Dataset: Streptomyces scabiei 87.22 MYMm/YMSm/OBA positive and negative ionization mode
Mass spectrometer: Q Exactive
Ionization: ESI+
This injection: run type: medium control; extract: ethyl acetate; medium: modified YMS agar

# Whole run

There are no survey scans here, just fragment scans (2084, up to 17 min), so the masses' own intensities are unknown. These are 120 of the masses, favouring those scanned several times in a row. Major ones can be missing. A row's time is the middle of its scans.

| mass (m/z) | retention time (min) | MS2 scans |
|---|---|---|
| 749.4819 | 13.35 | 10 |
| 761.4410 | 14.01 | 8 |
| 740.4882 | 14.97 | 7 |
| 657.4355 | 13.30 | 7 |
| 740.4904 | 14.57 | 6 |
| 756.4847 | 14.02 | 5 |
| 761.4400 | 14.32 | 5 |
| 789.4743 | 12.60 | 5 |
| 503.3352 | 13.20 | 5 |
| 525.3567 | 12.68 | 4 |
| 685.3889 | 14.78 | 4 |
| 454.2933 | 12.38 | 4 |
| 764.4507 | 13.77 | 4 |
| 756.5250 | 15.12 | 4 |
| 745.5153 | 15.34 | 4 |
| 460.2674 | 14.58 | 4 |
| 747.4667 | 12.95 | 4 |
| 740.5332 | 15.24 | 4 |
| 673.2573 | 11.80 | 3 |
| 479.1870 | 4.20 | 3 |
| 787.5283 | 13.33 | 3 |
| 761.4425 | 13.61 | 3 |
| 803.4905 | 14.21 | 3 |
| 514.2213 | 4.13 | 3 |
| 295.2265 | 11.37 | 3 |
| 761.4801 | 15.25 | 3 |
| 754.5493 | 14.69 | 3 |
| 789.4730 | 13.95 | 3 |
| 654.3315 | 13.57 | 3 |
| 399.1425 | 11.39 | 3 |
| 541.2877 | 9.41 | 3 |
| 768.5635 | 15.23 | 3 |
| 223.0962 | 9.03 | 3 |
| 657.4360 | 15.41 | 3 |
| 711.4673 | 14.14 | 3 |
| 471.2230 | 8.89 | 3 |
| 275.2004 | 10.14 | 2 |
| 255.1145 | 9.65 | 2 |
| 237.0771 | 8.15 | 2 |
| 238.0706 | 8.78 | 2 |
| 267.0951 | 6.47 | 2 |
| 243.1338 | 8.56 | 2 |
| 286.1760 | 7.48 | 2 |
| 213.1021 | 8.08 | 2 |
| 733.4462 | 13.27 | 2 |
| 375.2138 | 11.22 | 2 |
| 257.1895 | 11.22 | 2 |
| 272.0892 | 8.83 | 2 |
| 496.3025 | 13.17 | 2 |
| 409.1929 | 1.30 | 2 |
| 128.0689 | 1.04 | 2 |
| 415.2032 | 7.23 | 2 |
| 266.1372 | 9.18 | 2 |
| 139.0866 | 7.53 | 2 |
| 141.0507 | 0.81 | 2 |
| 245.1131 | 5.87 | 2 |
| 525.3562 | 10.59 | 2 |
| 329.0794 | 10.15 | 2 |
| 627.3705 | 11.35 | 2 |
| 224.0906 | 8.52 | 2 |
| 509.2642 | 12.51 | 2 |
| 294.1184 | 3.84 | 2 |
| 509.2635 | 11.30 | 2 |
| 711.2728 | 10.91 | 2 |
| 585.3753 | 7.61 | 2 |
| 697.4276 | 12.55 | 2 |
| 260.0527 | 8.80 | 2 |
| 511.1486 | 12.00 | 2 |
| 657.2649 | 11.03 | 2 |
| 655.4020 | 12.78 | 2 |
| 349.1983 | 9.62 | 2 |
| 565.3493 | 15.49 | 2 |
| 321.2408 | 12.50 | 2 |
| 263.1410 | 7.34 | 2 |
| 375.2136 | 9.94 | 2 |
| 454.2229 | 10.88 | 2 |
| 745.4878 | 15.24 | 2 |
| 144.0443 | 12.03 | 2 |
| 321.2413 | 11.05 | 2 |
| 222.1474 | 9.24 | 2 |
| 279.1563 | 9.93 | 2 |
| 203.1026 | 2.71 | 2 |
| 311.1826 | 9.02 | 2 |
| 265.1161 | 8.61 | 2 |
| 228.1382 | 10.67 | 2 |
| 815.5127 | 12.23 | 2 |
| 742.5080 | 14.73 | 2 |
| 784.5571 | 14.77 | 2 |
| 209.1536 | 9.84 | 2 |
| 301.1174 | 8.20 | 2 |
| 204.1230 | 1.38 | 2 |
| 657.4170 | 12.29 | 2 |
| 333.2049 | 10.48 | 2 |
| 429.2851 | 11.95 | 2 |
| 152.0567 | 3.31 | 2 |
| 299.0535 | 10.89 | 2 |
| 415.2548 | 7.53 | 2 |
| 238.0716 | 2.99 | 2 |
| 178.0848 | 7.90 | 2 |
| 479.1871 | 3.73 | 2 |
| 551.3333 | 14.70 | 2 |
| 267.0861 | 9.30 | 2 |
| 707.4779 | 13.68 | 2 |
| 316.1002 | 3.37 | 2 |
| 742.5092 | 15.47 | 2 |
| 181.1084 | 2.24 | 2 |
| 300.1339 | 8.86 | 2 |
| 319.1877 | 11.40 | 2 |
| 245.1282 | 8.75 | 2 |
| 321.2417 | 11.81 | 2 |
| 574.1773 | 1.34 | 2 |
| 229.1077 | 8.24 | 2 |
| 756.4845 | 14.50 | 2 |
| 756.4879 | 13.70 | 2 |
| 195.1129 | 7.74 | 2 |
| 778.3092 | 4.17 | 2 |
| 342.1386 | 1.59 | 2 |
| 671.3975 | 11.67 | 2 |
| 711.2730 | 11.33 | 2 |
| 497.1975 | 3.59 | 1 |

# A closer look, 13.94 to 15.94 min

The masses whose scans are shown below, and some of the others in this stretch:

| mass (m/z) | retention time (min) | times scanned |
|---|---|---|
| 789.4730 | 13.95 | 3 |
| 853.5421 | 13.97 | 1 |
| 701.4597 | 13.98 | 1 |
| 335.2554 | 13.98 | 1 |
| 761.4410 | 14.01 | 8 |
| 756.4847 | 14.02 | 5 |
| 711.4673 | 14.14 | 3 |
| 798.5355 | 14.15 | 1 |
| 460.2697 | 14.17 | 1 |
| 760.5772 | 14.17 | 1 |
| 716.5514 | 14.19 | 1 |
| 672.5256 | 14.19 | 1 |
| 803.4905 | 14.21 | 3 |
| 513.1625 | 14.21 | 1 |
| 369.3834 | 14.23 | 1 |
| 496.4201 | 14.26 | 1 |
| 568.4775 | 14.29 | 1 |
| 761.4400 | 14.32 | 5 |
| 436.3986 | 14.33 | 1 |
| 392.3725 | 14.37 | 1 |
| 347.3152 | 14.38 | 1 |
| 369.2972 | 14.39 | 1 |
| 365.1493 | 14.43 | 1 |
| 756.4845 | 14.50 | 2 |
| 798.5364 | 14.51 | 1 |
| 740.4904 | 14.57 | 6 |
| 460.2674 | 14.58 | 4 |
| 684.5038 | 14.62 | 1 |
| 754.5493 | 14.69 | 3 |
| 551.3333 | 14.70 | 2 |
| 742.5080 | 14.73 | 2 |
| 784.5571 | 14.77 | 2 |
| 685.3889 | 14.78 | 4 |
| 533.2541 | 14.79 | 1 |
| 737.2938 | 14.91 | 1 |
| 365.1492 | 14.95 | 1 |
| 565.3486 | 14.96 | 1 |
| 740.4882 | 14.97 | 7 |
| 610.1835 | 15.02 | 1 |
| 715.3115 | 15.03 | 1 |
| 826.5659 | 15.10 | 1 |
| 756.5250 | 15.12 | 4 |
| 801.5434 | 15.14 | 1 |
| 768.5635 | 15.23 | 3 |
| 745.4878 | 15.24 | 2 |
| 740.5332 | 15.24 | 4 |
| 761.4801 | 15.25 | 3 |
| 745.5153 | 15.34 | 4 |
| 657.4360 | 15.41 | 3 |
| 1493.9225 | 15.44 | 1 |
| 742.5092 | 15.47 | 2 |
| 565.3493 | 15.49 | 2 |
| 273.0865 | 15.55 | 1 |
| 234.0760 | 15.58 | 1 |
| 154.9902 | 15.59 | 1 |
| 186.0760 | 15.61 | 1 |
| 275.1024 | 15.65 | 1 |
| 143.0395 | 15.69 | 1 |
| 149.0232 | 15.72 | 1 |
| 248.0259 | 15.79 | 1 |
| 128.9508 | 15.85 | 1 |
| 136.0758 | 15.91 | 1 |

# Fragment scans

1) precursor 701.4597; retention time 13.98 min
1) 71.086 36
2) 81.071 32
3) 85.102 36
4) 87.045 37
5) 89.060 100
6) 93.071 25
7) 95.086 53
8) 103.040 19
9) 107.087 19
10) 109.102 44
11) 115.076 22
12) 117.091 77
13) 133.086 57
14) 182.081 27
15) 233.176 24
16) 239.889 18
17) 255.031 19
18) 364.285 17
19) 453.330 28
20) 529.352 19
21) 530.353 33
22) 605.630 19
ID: By mass alone: 133.086 C6H13O3+, 117.091 C6H13O2+, 109.102 C8H13+, 89.060 C4H9O2+.

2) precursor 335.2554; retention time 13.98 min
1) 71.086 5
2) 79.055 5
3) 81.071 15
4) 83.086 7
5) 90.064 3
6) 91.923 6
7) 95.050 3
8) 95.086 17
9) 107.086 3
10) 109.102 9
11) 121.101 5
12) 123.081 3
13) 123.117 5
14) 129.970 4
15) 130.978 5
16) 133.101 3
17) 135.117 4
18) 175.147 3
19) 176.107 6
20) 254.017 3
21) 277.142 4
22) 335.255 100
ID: By mass alone: 135.117 C10H15+, 133.101 C10H13+, 123.117 C9H15+, 121.101 C9H13+, 109.102 C8H13+, 95.086 C7H11+, 95.050 C6H7O+, 83.086 C6H11+, 71.086 C5H11+.

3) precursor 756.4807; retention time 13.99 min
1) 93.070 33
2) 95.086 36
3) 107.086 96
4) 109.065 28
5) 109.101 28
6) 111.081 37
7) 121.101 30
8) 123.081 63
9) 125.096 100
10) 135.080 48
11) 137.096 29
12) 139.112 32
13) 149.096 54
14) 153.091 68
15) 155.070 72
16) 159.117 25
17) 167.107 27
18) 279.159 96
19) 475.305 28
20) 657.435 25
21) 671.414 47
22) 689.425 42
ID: By mass alone: 159.117 C12H15+, 155.070 C8H11O3+, 149.096 C10H13O+, 139.112 C9H15O+, 137.096 C9H13O+, 135.080 C9H11O+, 125.096 C8H13O+, 123.081 C8H11O+, 121.101 C9H13+, 111.081 C7H11O+, 109.101 C8H13+, 109.065 C7H9O+, 107.086 C8H11+, 95.086 C7H11+, 93.070 C7H9+.

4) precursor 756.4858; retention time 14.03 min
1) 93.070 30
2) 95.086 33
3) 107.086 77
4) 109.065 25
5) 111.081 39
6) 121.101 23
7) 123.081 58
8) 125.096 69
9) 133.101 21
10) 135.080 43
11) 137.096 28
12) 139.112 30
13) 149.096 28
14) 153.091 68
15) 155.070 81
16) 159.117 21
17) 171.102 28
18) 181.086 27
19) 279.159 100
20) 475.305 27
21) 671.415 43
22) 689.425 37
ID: Likely formula C40H66O12 ([M+NH4]+, ion C40H70NO12+).
Annotated peaks:
  m/z 93.070 C7H9+
  m/z 95.086 C7H11+
  m/z 107.086 C8H11+
  m/z 109.065 C7H9O+
  m/z 111.081 C7H11O+
  m/z 121.101 C9H13+
  m/z 123.081 C8H11O+
  m/z 125.096 C8H13O+
  m/z 133.101 C10H13+
  m/z 135.080 C9H11O+
  m/z 137.096 C9H13O+
  m/z 139.112 C9H15O+
  m/z 149.096 C10H13O+
  m/z 153.091 C9H13O2+
  m/z 155.070 C8H11O3+
  m/z 159.117 C12H15+
  m/z 171.102 C9H15O3+
  m/z 181.086 C10H13O3+
  m/z 279.159 C16H23O4+
  m/z 475.305 C28H43O6+
  m/z 671.415 C39H59O9+
  m/z 689.425 C39H61O10+

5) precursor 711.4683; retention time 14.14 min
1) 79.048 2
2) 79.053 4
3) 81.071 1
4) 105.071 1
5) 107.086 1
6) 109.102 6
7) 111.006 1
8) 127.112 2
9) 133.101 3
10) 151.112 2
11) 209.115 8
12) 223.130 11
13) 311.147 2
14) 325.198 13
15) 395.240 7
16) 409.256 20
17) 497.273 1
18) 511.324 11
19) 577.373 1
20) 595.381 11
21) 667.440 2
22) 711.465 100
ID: By mass alone: 151.112 C10H15O+, 133.101 C10H13+, 127.112 C8H15O+, 109.102 C8H13+, 107.086 C8H11+.

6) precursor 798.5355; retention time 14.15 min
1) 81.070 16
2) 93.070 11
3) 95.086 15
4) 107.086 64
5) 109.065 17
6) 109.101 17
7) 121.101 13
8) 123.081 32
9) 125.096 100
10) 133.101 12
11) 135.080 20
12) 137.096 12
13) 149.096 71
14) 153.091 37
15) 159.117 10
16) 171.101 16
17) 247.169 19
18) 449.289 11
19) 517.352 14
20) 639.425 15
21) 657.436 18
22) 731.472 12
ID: [M+NH4]+ of C43H72O12; a weak lead is COC(=O)C(C)C1OC(CC2CC(OC)C(C)C3(O2)OC(C)(C2CCC(C)(C4OC(C5OC(O)(COC(C)=O)C(C)CC5C)CC4C)O2)CC3C)CCC1C or something close to it.
Annotated peaks:
  m/z 81.070 C6H9+
  m/z 93.070 C7H9+
  m/z 95.086 C7H11+
  m/z 107.086 C8H11+
  m/z 109.065 C7H9O+
  m/z 109.101 C8H13+
  m/z 121.101 C9H13+
  m/z 123.081 C8H11O+
  m/z 125.096 C8H13O+
  m/z 133.101 C10H13+
  m/z 135.080 C9H11O+
  m/z 137.096 C9H13O+
  m/z 149.096 C10H13O+
  m/z 153.091 C9H13O2+
  m/z 159.117 C12H15+
  m/z 171.101 C9H15O3+
  m/z 247.169 C16H23O2+
  m/z 449.289 C26H41O6+
  m/z 517.352 C31H49O6+
  m/z 731.472 C42H67O10+
Structure candidates for C43H72O12 [M+NH4]+, most likely first:
  0.13 COC(=O)C(C)C1OC(CC2CC(OC)C(C)C3(O2)OC(C)(C2CCC(C)(C4OC(C5OC(O)(COC(C)=O)C(C)CC5C)CC4C)O2)CC3C)CCC1C
  0.03 COC1CC(CC2CCC(C)C(C(C)C(=O)O)O2)OC2(OC(C)(C3CCC(C)(C4OC(C5OC(COC(C)=O)(OC)C(C)CC5C)CC4C)O3)CC2C)C1C (in silico)
  0.84 other

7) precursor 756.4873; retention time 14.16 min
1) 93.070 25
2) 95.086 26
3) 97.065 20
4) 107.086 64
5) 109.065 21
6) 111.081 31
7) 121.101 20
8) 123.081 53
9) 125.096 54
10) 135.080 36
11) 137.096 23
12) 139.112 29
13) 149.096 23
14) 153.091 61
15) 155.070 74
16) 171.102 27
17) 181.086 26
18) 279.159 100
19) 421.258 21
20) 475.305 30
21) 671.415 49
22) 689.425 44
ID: Likely formula C40H66O12 ([M+NH4]+, ion C40H70NO12+).
Annotated peaks:
  m/z 93.070 C7H9+
  m/z 95.086 C7H11+
  m/z 97.065 C6H9O+
  m/z 107.086 C8H11+
  m/z 109.065 C7H9O+
  m/z 111.081 C7H11O+
  m/z 121.101 C9H13+
  m/z 123.081 C8H11O+
  m/z 125.096 C8H13O+
  m/z 135.080 C9H11O+
  m/z 137.096 C9H13O+
  m/z 139.112 C9H15O+
  m/z 149.096 C10H13O+
  m/z 153.091 C9H13O2+
  m/z 155.070 C8H11O3+
  m/z 171.102 C9H15O3+
  m/z 181.086 C10H13O3+
  m/z 279.159 C16H23O4+
  m/z 421.258 C24H37O6+
  m/z 475.305 C28H43O6+
  m/z 671.415 C39H59O9+
  m/z 689.425 C39H61O10+

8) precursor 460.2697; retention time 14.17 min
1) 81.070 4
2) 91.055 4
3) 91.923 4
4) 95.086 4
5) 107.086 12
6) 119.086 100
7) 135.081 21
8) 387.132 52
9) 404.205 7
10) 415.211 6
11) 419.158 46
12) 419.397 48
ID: By mass alone: 135.081 C9H11O+, 119.086 C9H11+, 107.086 C8H11+.

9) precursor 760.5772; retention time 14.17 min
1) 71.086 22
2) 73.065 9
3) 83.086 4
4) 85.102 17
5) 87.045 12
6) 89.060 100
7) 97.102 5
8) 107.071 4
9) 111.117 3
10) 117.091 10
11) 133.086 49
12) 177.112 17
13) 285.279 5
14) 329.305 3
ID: [M+NH4]+ of C38H78O13; a weak lead is CCCCCCCCCCCCCCOCCOCCOCCOCCOCCOCCOCCOCCOCCOCCOCCOCCO or something close to it. Class: Organooxygen compounds.
Annotated peaks:
  m/z 71.086 C5H11+
  m/z 73.065 C4H9O+
  m/z 83.086 C6H11+
  m/z 85.102 C6H13+
  m/z 87.045 C4H7O2+
  m/z 89.060 C4H9O2+
  m/z 97.102 C7H13+
  m/z 117.091 C6H13O2+
  m/z 133.086 C6H13O3+
  m/z 177.112 C8H17O4+
  m/z 285.279 C18H37O2+

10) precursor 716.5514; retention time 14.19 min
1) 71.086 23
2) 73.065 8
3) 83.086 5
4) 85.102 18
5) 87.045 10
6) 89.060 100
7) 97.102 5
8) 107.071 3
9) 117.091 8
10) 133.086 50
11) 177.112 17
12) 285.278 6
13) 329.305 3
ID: [M+NH4]+ of C36H74O12; a weak lead is CCCCCCCCCCCCCCOCCOCCOCCOCCOCCOCCOCCOCCOCCOCCOCCO or something close to it. Class: Organooxygen compounds.
Annotated peaks:
  m/z 71.086 C5H11+
  m/z 73.065 C4H9O+
  m/z 83.086 C6H11+
  m/z 85.102 C6H13+
  m/z 87.045 C4H7O2+
  m/z 89.060 C4H9O2+
  m/z 97.102 C7H13+
  m/z 117.091 C6H13O2+
  m/z 133.086 C6H13O3+
  m/z 177.112 C8H17O4+
  m/z 285.278 C18H37O2+

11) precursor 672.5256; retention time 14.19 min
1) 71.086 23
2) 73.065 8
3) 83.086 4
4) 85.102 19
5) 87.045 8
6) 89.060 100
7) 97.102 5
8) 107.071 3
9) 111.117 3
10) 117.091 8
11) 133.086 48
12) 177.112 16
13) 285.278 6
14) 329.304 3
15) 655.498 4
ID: [M+NH4]+ of C34H70O11; a weak lead is CCCCCCCCCCCCCCOCCOCCOCCOCCOCCOCCOCCOCCOCCOCCO or something close to it. Class: Organooxygen compounds.
Annotated peaks:
  m/z 71.086 C5H11+
  m/z 73.065 C4H9O+
  m/z 83.086 C6H11+
  m/z 85.102 C6H13+
  m/z 87.045 C4H7O2+
  m/z 89.060 C4H9O2+
  m/z 97.102 C7H13+
  m/z 117.091 C6H13O2+
  m/z 133.086 C6H13O3+
  m/z 177.112 C8H17O4+
  m/z 285.278 C18H37O2+

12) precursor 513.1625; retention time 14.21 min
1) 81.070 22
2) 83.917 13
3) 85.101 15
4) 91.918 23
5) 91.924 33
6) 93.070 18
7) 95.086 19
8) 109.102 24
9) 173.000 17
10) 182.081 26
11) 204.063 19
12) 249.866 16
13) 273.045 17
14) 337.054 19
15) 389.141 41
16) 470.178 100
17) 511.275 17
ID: By mass alone: 109.102 C8H13+, 95.086 C7H11+, 93.070 C7H9+, 85.101 C6H13+, 81.070 C6H9+.

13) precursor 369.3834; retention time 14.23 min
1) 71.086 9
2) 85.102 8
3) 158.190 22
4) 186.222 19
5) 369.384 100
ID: [M+H]+ of C23H48N2O; probably 1-decyl-3-dodecylurea, CCCCCCCCCCCCNC(=O)NCCCCCCCCCC or a near isomer. Class: Organic carbonic acids and derivatives.
Annotated peaks:
  m/z 71.086 C5H11+
  m/z 85.102 C6H13+
  m/z 158.190 C10H24N+
  m/z 186.222 C12H28N+
  m/z 369.384 precursor

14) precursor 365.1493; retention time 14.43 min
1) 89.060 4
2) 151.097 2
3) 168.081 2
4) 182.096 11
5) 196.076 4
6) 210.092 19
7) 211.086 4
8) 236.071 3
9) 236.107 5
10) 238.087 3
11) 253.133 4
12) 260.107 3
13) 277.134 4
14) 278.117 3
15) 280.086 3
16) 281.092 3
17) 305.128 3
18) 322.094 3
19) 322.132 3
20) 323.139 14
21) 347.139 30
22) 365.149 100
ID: Likely formula C21H20N2O4 ([M+H]+, ion C21H21N2O4+).
Annotated peaks:
  m/z 168.081 C12H10N+
  m/z 182.096 C13H12N+
  m/z 196.076 C13H10NO+
  m/z 210.092 C14H12NO+
  m/z 236.071 C15H10NO2+
  m/z 236.107 C16H14NO+
  m/z 238.087 C15H12NO2+
  m/z 253.133 C16H17N2O+
  m/z 260.107 C18H14NO+
  m/z 277.134 C18H17N2O+
  m/z 278.117 C18H16NO2+
  m/z 281.092 C16H13N2O3+
  m/z 305.128 C19H17N2O2+
  m/z 323.139 C19H19N2O3+
  m/z 347.139 C21H19N2O3+
  m/z 365.149 precursor

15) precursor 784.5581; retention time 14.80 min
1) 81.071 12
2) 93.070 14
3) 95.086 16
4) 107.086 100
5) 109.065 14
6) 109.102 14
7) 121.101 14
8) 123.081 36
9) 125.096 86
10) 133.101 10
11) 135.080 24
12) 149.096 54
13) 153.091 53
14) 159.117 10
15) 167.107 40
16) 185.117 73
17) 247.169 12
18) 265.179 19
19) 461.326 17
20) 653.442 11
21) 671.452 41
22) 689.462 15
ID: Likely formula C43H74O11 ([M+NH4]+, ion C43H78NO11+).
Annotated peaks:
  m/z 81.071 C6H9+
  m/z 93.070 C7H9+
  m/z 95.086 C7H11+
  m/z 107.086 C8H11+
  m/z 109.065 C7H9O+
  m/z 109.102 C8H13+
  m/z 121.101 C9H13+
  m/z 123.081 C8H11O+
  m/z 125.096 C8H13O+
  m/z 133.101 C10H13+
  m/z 135.080 C9H11O+
  m/z 149.096 C10H13O+
  m/z 153.091 C9H13O2+
  m/z 159.117 C12H15+
  m/z 167.107 C10H15O2+
  m/z 185.117 C10H17O3+
  m/z 247.169 C16H23O2+
  m/z 265.179 C16H25O3+
  m/z 461.326 C28H45O5+
  m/z 653.442 C40H61O7+
  m/z 671.452 C40H63O8+
  m/z 689.462 C40H65O9+

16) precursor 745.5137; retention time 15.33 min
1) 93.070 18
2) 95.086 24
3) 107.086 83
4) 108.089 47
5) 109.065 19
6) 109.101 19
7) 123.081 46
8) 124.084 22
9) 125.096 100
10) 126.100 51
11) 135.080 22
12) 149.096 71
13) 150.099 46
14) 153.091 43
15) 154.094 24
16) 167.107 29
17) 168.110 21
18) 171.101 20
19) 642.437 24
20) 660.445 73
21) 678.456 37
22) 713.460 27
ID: By mass alone: 149.096 C10H13O+, 135.080 C9H11O+, 125.096 C8H13O+, 123.081 C8H11O+, 109.101 C8H13+, 109.065 C7H9O+, 107.086 C8H11+, 95.086 C7H11+, 93.070 C7H9+.

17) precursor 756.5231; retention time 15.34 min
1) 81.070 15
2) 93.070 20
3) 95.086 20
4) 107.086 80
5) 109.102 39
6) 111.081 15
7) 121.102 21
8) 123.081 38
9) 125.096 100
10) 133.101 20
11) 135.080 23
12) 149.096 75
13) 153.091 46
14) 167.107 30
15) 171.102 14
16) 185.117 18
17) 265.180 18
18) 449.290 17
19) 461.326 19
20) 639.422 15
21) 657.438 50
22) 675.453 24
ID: [M+NH4]+ of C41H70O11; a weak lead is COCC1(O)OC(C2CC(C)C(C3(C)CCC(C4(C)CC(C)C5(OC(CC6CCC(C)C(C(C)C(=O)O)O6)CC(OC)C5C)O4)O3)O2)C(C)CC1C or something close to it.
Annotated peaks:
  m/z 81.070 C6H9+
  m/z 93.070 C7H9+
  m/z 95.086 C7H11+
  m/z 107.086 C8H11+
  m/z 109.102 C8H13+
  m/z 111.081 C7H11O+
  m/z 121.102 C9H13+
  m/z 123.081 C8H11O+
  m/z 125.096 C8H13O+
  m/z 133.101 C10H13+
  m/z 135.080 C9H11O+
  m/z 149.096 C10H13O+
  m/z 153.091 C9H13O2+
  m/z 167.107 C10H15O2+
  m/z 171.102 C9H15O3+
  m/z 185.117 C10H17O3+
  m/z 265.180 C16H25O3+
  m/z 449.290 C26H41O6+
  m/z 461.326 C28H45O5+
  m/z 657.438 C39H61O8+

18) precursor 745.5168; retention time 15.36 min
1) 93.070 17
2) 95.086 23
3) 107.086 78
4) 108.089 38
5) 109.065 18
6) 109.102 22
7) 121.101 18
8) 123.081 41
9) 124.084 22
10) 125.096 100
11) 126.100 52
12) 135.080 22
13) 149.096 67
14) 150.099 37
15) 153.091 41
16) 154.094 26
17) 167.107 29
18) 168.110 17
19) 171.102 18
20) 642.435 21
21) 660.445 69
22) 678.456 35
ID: By mass alone: 171.102 C9H15O3+, 149.096 C10H13O+, 135.080 C9H11O+, 125.096 C8H13O+, 123.081 C8H11O+, 121.101 C9H13+, 109.102 C8H13+, 109.065 C7H9O+, 107.086 C8H11+, 95.086 C7H11+, 93.070 C7H9+.

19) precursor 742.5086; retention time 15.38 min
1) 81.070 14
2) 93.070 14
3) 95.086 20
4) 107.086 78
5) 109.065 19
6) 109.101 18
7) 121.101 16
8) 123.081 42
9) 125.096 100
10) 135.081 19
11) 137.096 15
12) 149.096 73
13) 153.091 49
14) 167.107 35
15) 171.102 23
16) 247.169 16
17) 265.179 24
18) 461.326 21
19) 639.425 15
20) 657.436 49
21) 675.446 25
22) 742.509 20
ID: [M+NH4]+ of C40H68O11; best candidate, uncertain: Nigericin, COC1CC(CC2CCC(C)C(C(C)C(=O)O)O2)OC2(OC(C)(C3CCC(C)(C4OC(C5OC(O)(CO)C(C)CC5C)CC4C)O3)CC2C)C1C.
Annotated peaks:
  m/z 81.070 C6H9+
  m/z 93.070 C7H9+
  m/z 95.086 C7H11+
  m/z 107.086 C8H11+
  m/z 109.065 C7H9O+
  m/z 109.101 C8H13+
  m/z 121.101 C9H13+
  m/z 123.081 C8H11O+
  m/z 125.096 C8H13O+
  m/z 135.081 C9H11O+
  m/z 137.096 C9H13O+
  m/z 149.096 C10H13O+
  m/z 153.091 C9H13O2+
  m/z 167.107 C10H15O2+
  m/z 171.102 C9H15O3+
  m/z 247.169 C16H23O2+
  m/z 265.179 C16H25O3+
  m/z 461.326 C28H45O5+
  m/z 639.425 C39H59O7+
  m/z 657.436 C39H61O8+
  m/z 675.446 C39H63O9+
  m/z 742.509 precursor
Structure candidates for C40H68O11 [M+NH4]+, most likely first:
  0.53 Nigericin, COC1CC(CC2CCC(C)C(C(C)C(=O)O)O2)OC2(OC(C)(C3CCC(C)(C4OC(C5OC(O)(CO)C(C)CC5C)CC4C)O3)CC2C)C1C
  0.12 Abierixin, COC1CC(CC(O)CCC(C)C=C(C)C(=O)O)OC2(OC(C)(C3CCC(C)(C4OC(C5OC(O)(CO)C(C)CC5C)CC4C)O3)CC2C)C1C
  0.04 CC1CC(C)C(O)(CO)OC1C1CC(C)C(C2(C)CCC(C3(C)CC(C)C4(OC(CC5CCC(C)C(C(C)C(=O)O)O5)CC(CO)C4C)O3)O2)O1
  0.31 other

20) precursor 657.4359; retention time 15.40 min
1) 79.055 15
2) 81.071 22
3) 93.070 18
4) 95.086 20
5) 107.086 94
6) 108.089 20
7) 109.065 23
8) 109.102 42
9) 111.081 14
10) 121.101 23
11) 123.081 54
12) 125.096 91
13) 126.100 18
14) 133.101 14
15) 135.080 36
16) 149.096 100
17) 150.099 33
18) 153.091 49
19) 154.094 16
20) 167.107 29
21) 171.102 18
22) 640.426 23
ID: [M+H]+ of C39H60O8; a weak lead is C=CC=CCCC1OC2CCC3(C)OC4C(O)CC5(C)OC(CCC=C(C)C(C)=CC=O)C(C)CC5OC4CC3OC2CCC1(C)O or something close to it.
Annotated peaks:
  m/z 79.055 C6H7+
  m/z 81.071 C6H9+
  m/z 93.070 C7H9+
  m/z 95.086 C7H11+
  m/z 107.086 C8H11+
  m/z 109.065 C7H9O+
  m/z 109.102 C8H13+
  m/z 111.081 C7H11O+
  m/z 121.101 C9H13+
  m/z 123.081 C8H11O+
  m/z 125.096 C8H13O+
  m/z 133.101 C10H13+
  m/z 135.080 C9H11O+
  m/z 149.096 C10H13O+
  m/z 153.091 C9H13O2+
  m/z 167.107 C10H15O2+
  m/z 171.102 C9H15O3+
Structure candidates for C39H60O8 [M+H]+, most likely first:
  0.15 C=CC=CCCC1OC2CCC3(C)OC4C(O)CC5(C)OC(CCC=C(C)C(C)=CC=O)C(C)CC5OC4CC3OC2CCC1(C)O
  0.10 C=CC=CCCC1CC(C)(O)CC2OC3CC4OC5CC(C)C(CCC=C(C)C(C)=CC=O)OC5(C)CC(O)C4OC3(C)CCC2O1
  0.75 other

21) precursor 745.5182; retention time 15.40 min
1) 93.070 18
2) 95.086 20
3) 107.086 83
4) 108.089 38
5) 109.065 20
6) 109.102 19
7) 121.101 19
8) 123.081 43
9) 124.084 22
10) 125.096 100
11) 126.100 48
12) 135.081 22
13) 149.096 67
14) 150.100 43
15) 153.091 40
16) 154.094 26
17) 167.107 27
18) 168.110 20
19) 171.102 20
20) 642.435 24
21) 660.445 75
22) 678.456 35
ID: By mass alone: 171.102 C9H15O3+, 149.096 C10H13O+, 135.081 C9H11O+, 125.096 C8H13O+, 123.081 C8H11O+, 121.101 C9H13+, 109.102 C8H13+, 109.065 C7H9O+, 107.086 C8H11+, 95.086 C7H11+, 93.070 C7H9+.

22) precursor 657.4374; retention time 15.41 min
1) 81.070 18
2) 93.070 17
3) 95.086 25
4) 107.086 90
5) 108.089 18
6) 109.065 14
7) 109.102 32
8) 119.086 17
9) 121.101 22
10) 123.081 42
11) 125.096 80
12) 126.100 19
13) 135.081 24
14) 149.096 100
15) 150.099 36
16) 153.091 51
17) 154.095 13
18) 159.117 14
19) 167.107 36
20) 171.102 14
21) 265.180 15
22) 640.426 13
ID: [M+H]+ of C39H60O8; a weak lead is C=CC=CCCC1OC2CCC3(C)OC4C(O)CC5(C)OC(CCC=C(C)C(C)=CC=O)C(C)CC5OC4CC3OC2CCC1(C)O or something close to it.
Annotated peaks:
  m/z 81.070 C6H9+
  m/z 93.070 C7H9+
  m/z 95.086 C7H11+
  m/z 107.086 C8H11+
  m/z 109.065 C7H9O+
  m/z 109.102 C8H13+
  m/z 119.086 C9H11+
  m/z 121.101 C9H13+
  m/z 123.081 C8H11O+
  m/z 125.096 C8H13O+
  m/z 135.081 C9H11O+
  m/z 149.096 C10H13O+
  m/z 153.091 C9H13O2+
  m/z 159.117 C12H15+
  m/z 167.107 C10H15O2+
  m/z 171.102 C9H15O3+
  m/z 265.180 C16H25O3+
Structure candidates for C39H60O8 [M+H]+, most likely first:
  0.15 C=CC=CCCC1OC2CCC3(C)OC4C(O)CC5(C)OC(CCC=C(C)C(C)=CC=O)C(C)CC5OC4CC3OC2CCC1(C)O
  0.10 C=CC=CCCC1CC(C)(O)CC2OC3CC4OC5CC(C)C(CCC=C(C)C(C)=CC=O)OC5(C)CC(O)C4OC3(C)CCC2O1
  0.75 other

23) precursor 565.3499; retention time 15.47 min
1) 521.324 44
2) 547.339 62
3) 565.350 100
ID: Best ion formula, uncertain: C33H50NaO6+.
Annotated peaks:
  m/z 521.324 C31H46NaO5+
  m/z 547.339 C33H48NaO5+
  m/z 565.350 precursor

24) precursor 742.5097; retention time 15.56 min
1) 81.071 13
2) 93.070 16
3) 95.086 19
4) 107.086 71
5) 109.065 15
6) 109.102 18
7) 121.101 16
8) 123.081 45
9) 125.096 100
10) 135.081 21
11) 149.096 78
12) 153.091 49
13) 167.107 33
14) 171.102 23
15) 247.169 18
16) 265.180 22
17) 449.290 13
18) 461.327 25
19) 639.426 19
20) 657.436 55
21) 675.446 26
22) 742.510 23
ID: [M+NH4]+ of C40H68O11; best candidate, uncertain: Nigericin, COC1CC(CC2CCC(C)C(C(C)C(=O)O)O2)OC2(OC(C)(C3CCC(C)(C4OC(C5OC(O)(CO)C(C)CC5C)CC4C)O3)CC2C)C1C.
Annotated peaks:
  m/z 81.071 C6H9+
  m/z 93.070 C7H9+
  m/z 95.086 C7H11+
  m/z 107.086 C8H11+
  m/z 109.065 C7H9O+
  m/z 109.102 C8H13+
  m/z 121.101 C9H13+
  m/z 123.081 C8H11O+
  m/z 125.096 C8H13O+
  m/z 135.081 C9H11O+
  m/z 149.096 C10H13O+
  m/z 153.091 C9H13O2+
  m/z 167.107 C10H15O2+
  m/z 171.102 C9H15O3+
  m/z 247.169 C16H23O2+
  m/z 265.180 C16H25O3+
  m/z 449.290 C26H41O6+
  m/z 461.327 C28H45O5+
  m/z 639.426 C39H59O7+
  m/z 657.436 C39H61O8+
  m/z 675.446 C39H63O9+
  m/z 742.510 precursor
Structure candidates for C40H68O11 [M+NH4]+, most likely first:
  0.53 Nigericin, COC1CC(CC2CCC(C)C(C(C)C(=O)O)O2)OC2(OC(C)(C3CCC(C)(C4OC(C5OC(O)(CO)C(C)CC5C)CC4C)O3)CC2C)C1C
  0.12 Abierixin, COC1CC(CC(O)CCC(C)C=C(C)C(=O)O)OC2(OC(C)(C3CCC(C)(C4OC(C5OC(O)(CO)C(C)CC5C)CC4C)O3)CC2C)C1C
  0.04 CC1CC(C)C(O)(CO)OC1C1CC(C)C(C2(C)CCC(C3(C)CC(C)C4(OC(CC5CCC(C)C(C(C)C(=O)O)O5)CC(CO)C4C)O3)O2)O1
  0.31 other

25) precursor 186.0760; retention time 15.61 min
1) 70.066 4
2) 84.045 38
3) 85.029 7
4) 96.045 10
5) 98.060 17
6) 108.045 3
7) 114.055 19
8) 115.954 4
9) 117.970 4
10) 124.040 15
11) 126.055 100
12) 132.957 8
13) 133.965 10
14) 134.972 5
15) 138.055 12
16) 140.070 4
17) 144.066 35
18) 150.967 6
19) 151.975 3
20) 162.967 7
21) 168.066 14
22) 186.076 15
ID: The ion is C8H12NO4+.
Annotated peaks:
  m/z 84.045 C4H6NO+
  m/z 85.029 C4H5O2+
  m/z 96.045 C5H6NO+
  m/z 98.060 C5H8NO+
  m/z 114.055 C5H8NO2+
  m/z 124.040 C6H6NO2+
  m/z 126.055 C6H8NO2+
  m/z 138.055 C7H8NO2+
  m/z 144.066 C6H10NO3+
  m/z 168.066 C8H10NO3+
  m/z 186.076 precursor

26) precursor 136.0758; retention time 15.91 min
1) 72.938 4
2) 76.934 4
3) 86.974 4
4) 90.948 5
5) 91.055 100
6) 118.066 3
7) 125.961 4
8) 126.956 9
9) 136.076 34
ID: The ion is C8H10NO+.
Annotated peaks:
  m/z 91.055 C7H7+
  m/z 136.076 precursor

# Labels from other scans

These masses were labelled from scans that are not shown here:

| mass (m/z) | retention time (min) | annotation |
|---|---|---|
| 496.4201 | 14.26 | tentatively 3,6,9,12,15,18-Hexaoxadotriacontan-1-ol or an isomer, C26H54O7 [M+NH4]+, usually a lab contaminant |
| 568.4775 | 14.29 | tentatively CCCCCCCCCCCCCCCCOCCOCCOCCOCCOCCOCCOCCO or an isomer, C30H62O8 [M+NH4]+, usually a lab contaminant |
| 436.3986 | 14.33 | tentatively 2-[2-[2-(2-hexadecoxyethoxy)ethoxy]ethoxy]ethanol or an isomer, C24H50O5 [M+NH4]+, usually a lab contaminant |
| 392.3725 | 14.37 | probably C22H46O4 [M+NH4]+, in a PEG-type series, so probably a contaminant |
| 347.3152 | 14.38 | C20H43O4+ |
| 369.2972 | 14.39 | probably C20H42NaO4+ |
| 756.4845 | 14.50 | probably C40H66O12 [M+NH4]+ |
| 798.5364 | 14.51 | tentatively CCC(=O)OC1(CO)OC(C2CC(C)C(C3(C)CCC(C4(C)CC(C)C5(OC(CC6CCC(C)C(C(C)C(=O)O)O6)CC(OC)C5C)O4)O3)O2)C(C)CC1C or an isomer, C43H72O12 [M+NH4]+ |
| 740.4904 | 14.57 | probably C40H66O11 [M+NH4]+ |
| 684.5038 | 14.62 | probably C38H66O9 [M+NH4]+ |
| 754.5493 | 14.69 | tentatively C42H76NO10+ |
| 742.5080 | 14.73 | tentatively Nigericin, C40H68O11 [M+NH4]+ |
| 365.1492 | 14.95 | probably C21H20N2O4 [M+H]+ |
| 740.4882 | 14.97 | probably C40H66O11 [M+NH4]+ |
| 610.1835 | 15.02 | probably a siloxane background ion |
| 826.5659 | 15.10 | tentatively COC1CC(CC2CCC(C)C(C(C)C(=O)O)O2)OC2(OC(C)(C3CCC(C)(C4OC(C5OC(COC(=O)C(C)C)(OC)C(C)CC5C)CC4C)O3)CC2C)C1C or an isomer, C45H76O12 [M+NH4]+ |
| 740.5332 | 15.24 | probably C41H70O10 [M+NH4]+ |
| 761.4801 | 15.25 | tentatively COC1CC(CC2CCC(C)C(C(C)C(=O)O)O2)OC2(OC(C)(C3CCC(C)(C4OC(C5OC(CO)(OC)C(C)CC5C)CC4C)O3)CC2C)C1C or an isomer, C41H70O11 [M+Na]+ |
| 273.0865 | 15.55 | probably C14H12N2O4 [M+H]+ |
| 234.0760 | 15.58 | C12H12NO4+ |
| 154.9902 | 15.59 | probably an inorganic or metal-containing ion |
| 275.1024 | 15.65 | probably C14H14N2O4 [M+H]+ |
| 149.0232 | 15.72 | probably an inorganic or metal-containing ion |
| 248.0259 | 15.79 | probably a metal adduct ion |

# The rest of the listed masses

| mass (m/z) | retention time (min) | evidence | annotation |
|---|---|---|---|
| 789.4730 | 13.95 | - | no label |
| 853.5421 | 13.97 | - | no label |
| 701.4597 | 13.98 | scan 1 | no label |
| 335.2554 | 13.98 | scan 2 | no label |
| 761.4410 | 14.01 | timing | probably [M+Na]+ of the molecule that gives 756.4847 (C40H66O12) |
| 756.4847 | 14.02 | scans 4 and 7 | probably C40H66O12 [M+NH4]+ |
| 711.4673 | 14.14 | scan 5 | no label |
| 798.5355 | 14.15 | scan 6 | tentatively COC(=O)C(C)C1OC(CC2CC(OC)C(C)C3(O2)OC(C)(C2CCC(C)(C4OC(C5OC(O)(COC(C)=O)C(C)CC5C)CC4C)O2)CC3C)CCC1C or an isomer, C43H72O12 [M+NH4]+ |
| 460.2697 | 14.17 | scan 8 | no label |
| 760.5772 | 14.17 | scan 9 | tentatively CCCCCCCCCCCCCCOCCOCCOCCOCCOCCOCCOCCOCCOCCOCCOCCOCCO or an isomer, C38H78O13 [M+NH4]+, usually a lab contaminant |
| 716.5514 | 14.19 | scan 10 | tentatively CCCCCCCCCCCCCCOCCOCCOCCOCCOCCOCCOCCOCCOCCOCCOCCO or an isomer, C36H74O12 [M+NH4]+, usually a lab contaminant |
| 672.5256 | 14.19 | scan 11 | tentatively CCCCCCCCCCCCCCOCCOCCOCCOCCOCCOCCOCCOCCOCCOCCO or an isomer, C34H70O11 [M+NH4]+, usually a lab contaminant |
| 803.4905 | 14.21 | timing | probably [M+Na]+ of the molecule that gives 798.5355 (C43H72O12) |
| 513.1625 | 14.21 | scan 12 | no label |
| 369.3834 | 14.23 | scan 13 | likely 1-decyl-3-dodecylurea or an isomer, C23H48N2O [M+H]+, usually a lab contaminant |
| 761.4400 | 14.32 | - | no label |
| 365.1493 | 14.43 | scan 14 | probably C21H20N2O4 [M+H]+ |
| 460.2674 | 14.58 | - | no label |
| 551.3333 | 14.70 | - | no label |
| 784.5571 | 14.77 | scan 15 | probably C43H74O11 [M+NH4]+ |
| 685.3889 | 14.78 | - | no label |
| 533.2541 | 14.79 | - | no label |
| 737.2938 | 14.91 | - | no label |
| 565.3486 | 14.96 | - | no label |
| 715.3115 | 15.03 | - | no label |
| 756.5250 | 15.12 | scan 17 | tentatively COCC1(O)OC(C2CC(C)C(C3(C)CCC(C4(C)CC(C)C5(OC(CC6CCC(C)C(C(C)C(=O)O)O6)CC(OC)C5C)O4)O3)O2)C(C)CC1C or an isomer, C41H70O11 [M+NH4]+ |
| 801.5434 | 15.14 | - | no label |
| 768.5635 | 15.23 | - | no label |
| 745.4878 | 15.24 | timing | probably [M+Na]+ of the molecule that gives 740.5332 (C41H70O10) |
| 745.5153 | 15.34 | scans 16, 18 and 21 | no label |
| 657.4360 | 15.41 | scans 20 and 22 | tentatively C=CC=CCCC1OC2CCC3(C)OC4C(O)CC5(C)OC(CCC=C(C)C(C)=CC=O)C(C)CC5OC4CC3OC2CCC1(C)O or an isomer, C39H60O8 [M+H]+ |
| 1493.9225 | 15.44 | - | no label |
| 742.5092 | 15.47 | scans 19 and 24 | tentatively Nigericin, C40H68O11 [M+NH4]+ |
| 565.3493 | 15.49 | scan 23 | tentatively C33H50NaO6+ |
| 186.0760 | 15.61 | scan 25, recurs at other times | C8H12NO4+ (perhaps background, or a peak's tail) |
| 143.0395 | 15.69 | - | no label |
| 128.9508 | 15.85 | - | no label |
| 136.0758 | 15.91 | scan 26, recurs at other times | C8H10NO+ (perhaps background, or a peak's tail) |

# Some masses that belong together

- At 14.02 min, 2 masses probably come from one molecule, C40H66O12: 756.4847 [M+NH4]+ and 761.4410 [M+Na]+.
- At 14.15 min, 2 masses probably come from one molecule, tentatively COC(=O)C(C)C1OC(CC2CC(OC)C(C)C3(O2)OC(C)(C2CCC(C)(C4OC(C5OC(O)(COC(C)=O)C(C)CC5C)CC4C)O2)CC3C)CCC1C or an isomer (C43H72O12): 798.5355 [M+NH4]+ and 803.4905 [M+Na]+.
- At 15.24 min, 2 masses probably come from one molecule, C41H70O10: 740.5332 [M+NH4]+ and 745.4878 [M+Na]+.